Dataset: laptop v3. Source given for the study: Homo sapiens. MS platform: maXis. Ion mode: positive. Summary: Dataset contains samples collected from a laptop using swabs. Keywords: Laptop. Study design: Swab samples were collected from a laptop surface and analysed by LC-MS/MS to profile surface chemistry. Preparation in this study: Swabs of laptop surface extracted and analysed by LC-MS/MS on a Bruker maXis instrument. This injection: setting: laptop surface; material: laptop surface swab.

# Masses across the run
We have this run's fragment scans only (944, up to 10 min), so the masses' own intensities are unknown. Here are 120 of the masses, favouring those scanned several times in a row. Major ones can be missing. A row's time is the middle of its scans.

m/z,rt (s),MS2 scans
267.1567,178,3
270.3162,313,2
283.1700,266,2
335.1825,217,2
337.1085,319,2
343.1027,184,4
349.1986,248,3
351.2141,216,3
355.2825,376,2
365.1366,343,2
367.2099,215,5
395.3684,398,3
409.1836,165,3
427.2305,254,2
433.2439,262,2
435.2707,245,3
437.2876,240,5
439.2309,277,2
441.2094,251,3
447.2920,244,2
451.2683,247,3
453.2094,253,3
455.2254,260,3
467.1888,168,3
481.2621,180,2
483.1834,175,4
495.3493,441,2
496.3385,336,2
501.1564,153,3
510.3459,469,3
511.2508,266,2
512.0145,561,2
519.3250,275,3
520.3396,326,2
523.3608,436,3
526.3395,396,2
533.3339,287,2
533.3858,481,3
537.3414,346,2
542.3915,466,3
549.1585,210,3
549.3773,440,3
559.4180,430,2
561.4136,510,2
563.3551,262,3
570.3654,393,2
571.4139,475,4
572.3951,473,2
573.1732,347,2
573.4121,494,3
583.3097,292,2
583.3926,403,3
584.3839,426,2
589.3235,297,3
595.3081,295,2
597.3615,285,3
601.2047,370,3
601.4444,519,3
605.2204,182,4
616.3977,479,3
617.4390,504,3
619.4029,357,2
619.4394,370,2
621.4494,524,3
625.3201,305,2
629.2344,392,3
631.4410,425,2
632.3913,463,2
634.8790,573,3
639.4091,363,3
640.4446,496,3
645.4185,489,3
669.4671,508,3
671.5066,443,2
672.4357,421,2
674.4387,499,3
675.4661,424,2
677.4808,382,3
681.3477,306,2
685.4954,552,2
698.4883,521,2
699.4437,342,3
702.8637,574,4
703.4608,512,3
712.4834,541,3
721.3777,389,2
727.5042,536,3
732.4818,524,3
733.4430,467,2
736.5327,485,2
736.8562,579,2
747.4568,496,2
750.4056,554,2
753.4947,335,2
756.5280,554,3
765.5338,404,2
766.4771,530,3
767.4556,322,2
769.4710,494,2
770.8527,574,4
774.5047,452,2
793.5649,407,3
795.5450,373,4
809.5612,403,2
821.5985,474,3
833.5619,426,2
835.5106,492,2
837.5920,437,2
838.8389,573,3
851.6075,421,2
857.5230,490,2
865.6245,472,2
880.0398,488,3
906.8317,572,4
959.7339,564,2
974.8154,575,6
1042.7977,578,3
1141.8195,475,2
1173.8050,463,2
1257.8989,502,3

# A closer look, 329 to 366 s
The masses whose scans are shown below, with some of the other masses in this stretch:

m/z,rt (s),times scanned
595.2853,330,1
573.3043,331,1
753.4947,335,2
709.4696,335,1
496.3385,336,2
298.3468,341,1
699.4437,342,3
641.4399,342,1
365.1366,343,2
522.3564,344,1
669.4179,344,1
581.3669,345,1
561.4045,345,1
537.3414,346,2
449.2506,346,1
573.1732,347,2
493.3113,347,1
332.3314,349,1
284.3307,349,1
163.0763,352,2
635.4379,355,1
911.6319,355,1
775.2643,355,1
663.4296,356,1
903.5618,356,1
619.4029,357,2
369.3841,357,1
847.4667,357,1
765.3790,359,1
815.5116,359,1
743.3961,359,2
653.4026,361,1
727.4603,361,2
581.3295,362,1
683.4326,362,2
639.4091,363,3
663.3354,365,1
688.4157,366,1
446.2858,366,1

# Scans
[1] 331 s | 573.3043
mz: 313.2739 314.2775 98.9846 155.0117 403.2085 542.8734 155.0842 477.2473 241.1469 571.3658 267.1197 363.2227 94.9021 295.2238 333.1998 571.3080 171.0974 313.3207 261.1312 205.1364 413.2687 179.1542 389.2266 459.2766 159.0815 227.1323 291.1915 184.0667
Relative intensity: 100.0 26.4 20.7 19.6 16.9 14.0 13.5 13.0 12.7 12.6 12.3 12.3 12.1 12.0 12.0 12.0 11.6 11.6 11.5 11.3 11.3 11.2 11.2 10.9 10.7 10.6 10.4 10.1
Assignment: Tentatively the lipid LPI 16:0 (C25H49O12P, [M+H]+).

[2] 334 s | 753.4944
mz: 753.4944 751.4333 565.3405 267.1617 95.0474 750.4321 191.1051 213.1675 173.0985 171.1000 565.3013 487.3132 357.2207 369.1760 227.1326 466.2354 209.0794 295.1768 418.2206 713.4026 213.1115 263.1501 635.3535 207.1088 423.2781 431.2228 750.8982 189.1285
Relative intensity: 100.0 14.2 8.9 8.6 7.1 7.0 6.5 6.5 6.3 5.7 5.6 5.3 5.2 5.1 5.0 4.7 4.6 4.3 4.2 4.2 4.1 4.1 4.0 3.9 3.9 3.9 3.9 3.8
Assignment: No annotation.

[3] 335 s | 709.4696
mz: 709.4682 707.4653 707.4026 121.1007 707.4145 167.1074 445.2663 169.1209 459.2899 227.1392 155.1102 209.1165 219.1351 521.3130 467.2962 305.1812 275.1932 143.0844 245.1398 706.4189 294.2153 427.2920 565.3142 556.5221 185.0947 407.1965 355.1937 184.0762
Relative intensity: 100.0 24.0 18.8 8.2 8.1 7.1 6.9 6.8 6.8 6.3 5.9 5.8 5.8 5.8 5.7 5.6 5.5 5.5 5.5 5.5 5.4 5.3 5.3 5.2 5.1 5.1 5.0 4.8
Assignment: Low-mass fragments fit 167.1074 C10H15O2+, 121.1007 C9H13+.

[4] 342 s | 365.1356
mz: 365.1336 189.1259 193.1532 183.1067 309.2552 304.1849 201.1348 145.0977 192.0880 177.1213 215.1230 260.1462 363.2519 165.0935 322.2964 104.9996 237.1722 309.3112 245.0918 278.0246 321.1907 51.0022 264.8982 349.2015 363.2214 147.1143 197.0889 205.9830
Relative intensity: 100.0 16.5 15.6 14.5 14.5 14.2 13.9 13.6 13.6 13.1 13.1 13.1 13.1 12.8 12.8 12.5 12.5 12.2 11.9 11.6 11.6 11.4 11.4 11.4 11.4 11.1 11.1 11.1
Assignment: Tentative composition C20H22NaO5+. This ion alone may not settle the call. Some main peaks are unassigned, so the spectrum may be mixed.

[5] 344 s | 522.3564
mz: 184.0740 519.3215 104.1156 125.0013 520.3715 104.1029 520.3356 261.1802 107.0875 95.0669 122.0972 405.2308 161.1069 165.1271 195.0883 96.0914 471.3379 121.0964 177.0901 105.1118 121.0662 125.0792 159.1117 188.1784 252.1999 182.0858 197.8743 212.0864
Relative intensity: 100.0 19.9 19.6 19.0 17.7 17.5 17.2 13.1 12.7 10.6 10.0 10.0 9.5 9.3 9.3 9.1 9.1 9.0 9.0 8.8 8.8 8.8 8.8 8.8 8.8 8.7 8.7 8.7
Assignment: Tentative composition C26H53NO7P+.

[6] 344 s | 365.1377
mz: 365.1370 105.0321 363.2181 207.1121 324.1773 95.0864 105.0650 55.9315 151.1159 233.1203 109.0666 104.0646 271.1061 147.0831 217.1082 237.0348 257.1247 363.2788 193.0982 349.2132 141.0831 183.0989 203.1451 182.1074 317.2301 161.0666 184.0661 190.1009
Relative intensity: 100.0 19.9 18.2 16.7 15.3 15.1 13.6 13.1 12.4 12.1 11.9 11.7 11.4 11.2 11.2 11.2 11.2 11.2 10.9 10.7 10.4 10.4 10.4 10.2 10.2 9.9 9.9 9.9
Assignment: Tentative composition C20H22NaO5+. This ion alone may not settle the call. Some main peaks are unassigned, so the spectrum may be mixed.

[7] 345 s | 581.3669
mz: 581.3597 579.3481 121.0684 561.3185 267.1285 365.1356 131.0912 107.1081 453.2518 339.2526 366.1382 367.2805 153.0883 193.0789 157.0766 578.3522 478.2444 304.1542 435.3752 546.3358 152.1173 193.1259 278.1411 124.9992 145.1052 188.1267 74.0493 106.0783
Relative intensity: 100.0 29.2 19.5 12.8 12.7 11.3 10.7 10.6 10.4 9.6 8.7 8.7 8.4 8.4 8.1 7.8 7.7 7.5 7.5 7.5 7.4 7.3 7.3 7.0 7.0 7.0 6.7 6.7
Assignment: No confident match or formula.

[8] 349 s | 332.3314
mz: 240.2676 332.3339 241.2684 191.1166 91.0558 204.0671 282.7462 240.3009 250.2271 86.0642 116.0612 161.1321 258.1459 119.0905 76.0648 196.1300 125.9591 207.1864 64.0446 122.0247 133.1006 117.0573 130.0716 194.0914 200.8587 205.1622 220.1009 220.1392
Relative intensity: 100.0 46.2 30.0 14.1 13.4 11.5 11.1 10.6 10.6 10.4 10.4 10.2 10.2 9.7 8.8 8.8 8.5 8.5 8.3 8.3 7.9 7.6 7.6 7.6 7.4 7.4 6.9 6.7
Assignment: Tentatively Benzyl-dimethyl-tetradecylammonium, CCCCCCCCCCCCCC[N+](C)(C)Cc1ccccc1 or a related isomer (C23H42N, [M]+).

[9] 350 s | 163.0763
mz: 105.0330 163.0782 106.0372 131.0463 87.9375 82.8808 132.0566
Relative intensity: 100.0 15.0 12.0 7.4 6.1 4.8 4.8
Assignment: Tentative composition C10H11O2+. This scan alone may not settle the call.
Ranked candidates:
- Allyl benzoate, C=CCOC(=O)c1ccccc1 as [M+H]+, p=0.24
- Benzoylacetone, CC(=O)CC(=O)c1ccccc1 as [M+H]+, p=0.07
- 3-hydroxypropyl benzoate, O=C(OCCCO)c1ccccc1 as [M+H-H2O]+, p=0.04
- other, p=0.65
Peak assignments:
- 105.0330 C7H5O+ (loss of C3H6O)

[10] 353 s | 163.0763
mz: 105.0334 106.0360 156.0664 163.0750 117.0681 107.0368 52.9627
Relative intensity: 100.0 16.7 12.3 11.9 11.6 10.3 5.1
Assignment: Tentative composition C10H11O2+. This scan alone may not settle the call.
Ranked candidates for C10H10O2 [M+H]+:
- Benzoylacetone, CC(=O)CC(=O)c1ccccc1, p=0.26
- Allyl benzoate, C=CCOC(=O)c1ccccc1, p=0.11
- other, p=0.63
Peak assignments:
- 163.0750 precursor
- 105.0334 C7H5O+ (loss of C3H6O)

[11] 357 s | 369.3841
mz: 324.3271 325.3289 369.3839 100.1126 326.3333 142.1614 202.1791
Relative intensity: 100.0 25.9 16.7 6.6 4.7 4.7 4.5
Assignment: Ion C23H49N2O+, likely [M+H]+ of C23H48N2O; structure open. This scan alone may not settle the call.
Ranked candidates for C23H48N2O [M+H]+:
- Stearamidopropyl dimethylamine, CCCCCCCCCCCCCCCCCC(=O)NCCCN(C)C, p=0.34
- N-[3-(dimethylamino)propyl]-16-methylheptadecanamide, CC(C)CCCCCCCCCCCCCCC(=O)NCCCN(C)C, p=0.07
- other, p=0.59
Peak assignments:
- 369.3839 precursor
- 324.3271 C21H42NO+ (loss of C2H7N)
- 100.1126 C6H14N+

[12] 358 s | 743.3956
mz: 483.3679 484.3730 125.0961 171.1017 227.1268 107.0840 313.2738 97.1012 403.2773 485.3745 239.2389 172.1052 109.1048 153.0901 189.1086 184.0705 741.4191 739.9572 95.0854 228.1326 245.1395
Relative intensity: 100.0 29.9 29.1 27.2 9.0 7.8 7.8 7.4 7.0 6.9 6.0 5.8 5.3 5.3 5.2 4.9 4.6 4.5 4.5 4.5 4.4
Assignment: Tentatively the lipid PI 25:1;O2 (C34H63O15P, [M+H]+).
Peak assignments:
- 483.3679 C28H51O6+
- 313.2738 C19H37O3+
- 245.1395 C12H21O5+
- 227.1268 C12H19O4+
- 171.1017 C9H15O3+
- 153.0901 C9H13O2+
- 125.0961 C8H13O+
- 97.1012 C7H13+
- 95.0854 C7H11+

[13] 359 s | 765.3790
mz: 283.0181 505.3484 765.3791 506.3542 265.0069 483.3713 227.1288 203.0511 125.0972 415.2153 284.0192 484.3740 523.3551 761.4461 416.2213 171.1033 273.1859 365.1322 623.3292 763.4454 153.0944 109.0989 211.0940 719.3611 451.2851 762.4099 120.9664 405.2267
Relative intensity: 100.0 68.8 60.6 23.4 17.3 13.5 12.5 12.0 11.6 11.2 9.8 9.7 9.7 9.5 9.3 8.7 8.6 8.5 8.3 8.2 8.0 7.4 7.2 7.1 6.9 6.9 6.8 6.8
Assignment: Elutes with scan 12, and the two masses fit one molecule, C34H63O15P, as [M+H]+ there and [M+Na]+ here. Likely the lipid PI 25:1;O2 (C34H63O15P, [M+Na]+). This scan alone may not settle the call.
Peak assignments:
- 765.3791 precursor
- 505.3484 C28H50NaO6+
- 283.0181 C6H13NaO9P+
- 273.1859 C18H25O2+
- 265.0069 C6H11NaO8P+
- 227.1288 C12H19O4+
- 211.0940 C9H16NaO4+

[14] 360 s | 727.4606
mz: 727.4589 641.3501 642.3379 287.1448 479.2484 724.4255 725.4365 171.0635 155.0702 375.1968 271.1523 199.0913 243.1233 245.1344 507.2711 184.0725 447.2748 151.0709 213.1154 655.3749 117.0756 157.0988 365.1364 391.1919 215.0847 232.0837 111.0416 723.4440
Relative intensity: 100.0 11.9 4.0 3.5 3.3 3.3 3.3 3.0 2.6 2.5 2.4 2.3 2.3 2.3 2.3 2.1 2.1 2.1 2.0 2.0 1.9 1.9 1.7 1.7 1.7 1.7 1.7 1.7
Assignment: Ion C37H68NaO12+, likely [M+Na]+ of C37H68O12; structure open. This scan alone may not settle the call.
Peak assignments:
- 727.4589 precursor
- 641.3501 C31H54NaO12+ (loss of C6H14)
- 287.1448 C12H24NaO6+
- 245.1344 C10H22NaO5+
- 243.1233 C12H19O5+
- 215.0847 C17H11+
- 171.0635 C6H12NaO4+
- 155.0702 C8H11O3+
- 111.0416 C4H8NaO2+

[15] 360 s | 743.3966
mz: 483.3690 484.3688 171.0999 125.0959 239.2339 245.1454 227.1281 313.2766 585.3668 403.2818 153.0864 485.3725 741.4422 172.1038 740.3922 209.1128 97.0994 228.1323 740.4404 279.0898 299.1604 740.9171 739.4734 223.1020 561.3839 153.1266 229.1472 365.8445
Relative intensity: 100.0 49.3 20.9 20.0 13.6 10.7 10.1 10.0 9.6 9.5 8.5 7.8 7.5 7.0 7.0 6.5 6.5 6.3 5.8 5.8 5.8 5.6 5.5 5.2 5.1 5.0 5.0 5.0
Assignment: Comes out with scan 13, and the two masses fit one molecule, C34H63O15P, as [M+Na]+ there and [M+H]+ here. Likely the lipid PI 25:1;O2 (C34H63O15P, [M+H]+).
Peak assignments:
- 585.3668 C31H53O10+
- 483.3690 C28H51O6+
- 403.2818 C25H39O4+
- 299.1604 C12H28O6P+
- 227.1281 C12H19O4+
- 153.1266 C10H17O+
- 125.0959 C8H13O+

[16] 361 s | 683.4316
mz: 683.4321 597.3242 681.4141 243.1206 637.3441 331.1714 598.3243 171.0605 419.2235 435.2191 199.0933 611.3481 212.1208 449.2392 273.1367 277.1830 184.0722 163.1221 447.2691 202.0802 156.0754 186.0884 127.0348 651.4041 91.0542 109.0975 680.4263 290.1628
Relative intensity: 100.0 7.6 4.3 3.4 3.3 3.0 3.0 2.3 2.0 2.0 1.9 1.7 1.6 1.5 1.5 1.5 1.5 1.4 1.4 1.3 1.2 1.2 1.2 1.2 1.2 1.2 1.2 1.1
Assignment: Tentative composition C37H63O11+. This scan alone may not settle the call.

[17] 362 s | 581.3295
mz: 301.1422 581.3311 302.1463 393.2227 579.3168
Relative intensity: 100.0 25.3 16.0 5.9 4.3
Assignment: Tentative composition C29H50NaO10+.
Peak assignments:
- 581.3311 precursor
- 393.2227 C20H34NaO6+

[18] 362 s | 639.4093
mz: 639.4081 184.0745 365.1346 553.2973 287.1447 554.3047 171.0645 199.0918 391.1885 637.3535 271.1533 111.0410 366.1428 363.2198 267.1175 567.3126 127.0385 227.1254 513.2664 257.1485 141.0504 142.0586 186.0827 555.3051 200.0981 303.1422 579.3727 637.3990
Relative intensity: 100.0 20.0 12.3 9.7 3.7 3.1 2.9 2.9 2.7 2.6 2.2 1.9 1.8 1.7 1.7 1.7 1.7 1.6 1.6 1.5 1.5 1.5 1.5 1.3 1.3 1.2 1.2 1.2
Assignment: No annotation.

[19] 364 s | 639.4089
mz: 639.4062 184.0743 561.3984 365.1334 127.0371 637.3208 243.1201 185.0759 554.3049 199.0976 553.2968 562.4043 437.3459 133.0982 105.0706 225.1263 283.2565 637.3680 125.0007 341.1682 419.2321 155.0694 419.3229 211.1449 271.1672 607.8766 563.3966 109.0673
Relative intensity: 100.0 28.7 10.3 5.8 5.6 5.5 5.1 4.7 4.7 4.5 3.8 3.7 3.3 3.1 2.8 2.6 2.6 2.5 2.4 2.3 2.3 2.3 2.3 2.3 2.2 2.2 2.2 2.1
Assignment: Low-mass fragments fit 105.0706 C8H9+.

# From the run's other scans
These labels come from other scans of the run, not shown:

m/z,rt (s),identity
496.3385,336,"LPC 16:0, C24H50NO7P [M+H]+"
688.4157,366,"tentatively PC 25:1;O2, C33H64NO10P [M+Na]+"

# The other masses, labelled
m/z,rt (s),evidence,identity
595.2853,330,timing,probably [M+Na]+ of the molecule that gives 573.3043 (tentatively LPI 16:0)
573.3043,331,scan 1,"tentatively LPI 16:0, C25H49O12P [M+H]+"
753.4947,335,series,"likely an ethoxylated polymer, one of a series 44.026 Da apart in neutral mass"
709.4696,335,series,"likely an ethoxylated polymer, one of a series 44.026 Da apart in neutral mass"
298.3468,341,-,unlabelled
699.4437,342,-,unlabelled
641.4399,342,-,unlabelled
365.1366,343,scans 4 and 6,tentatively C20H22NaO5+ (the spectrum may be mixed)
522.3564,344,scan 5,tentatively C26H53NO7P+
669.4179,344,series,"likely an ethoxylated polymer, one of a series 44.026 Da apart in neutral mass"
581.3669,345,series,"likely an ethoxylated polymer, one of a series 44.026 Da apart in neutral mass"
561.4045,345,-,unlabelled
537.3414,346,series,"likely an ethoxylated polymer, one of a series 44.026 Da apart in neutral mass"
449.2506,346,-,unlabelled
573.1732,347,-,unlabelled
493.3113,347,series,"likely an ethoxylated polymer, one of a series 44.026 Da apart in neutral mass"
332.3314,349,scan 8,"tentatively Benzyl-dimethyl-tetradecylammonium or an isomer, C23H42N [M]+, usually a lab contaminant"
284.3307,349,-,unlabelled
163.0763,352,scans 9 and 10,tentatively C10H11O2+
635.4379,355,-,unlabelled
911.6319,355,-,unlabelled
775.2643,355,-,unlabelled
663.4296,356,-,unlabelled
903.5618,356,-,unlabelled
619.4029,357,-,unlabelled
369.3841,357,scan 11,probably C23H48N2O [M+H]+
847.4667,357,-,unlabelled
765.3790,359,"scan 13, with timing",probably [M+Na]+ of the molecule that gives 743.3961 (likely PI 25:1;O2)
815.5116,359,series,"likely an ethoxylated polymer, one of a series 44.026 Da apart in neutral mass"
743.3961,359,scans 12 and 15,"likely PI 25:1;O2, C34H63O15P [M+H]+"
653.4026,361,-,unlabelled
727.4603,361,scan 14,"probably C37H68O12 [M+Na]+, in a PEG-type series, so probably a contaminant"
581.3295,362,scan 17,tentatively C29H50NaO10+
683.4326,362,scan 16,"tentatively C37H63O11+, in a PEG-type series, so probably a contaminant"
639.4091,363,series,"likely an ethoxylated polymer, one of a series 44.026 Da apart in neutral mass"
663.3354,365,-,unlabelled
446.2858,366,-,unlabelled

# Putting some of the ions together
- At 331 s, 2 masses probably come from one molecule, tentatively LPI 16:0 (C25H49O12P): 573.3043 [M+H]+ and 595.2853 [M+Na]+.
- At 359 s, 2 masses probably come from one molecule, likely PI 25:1;O2 (C34H63O15P): 743.3961 [M+H]+ and 765.3790 [M+Na]+.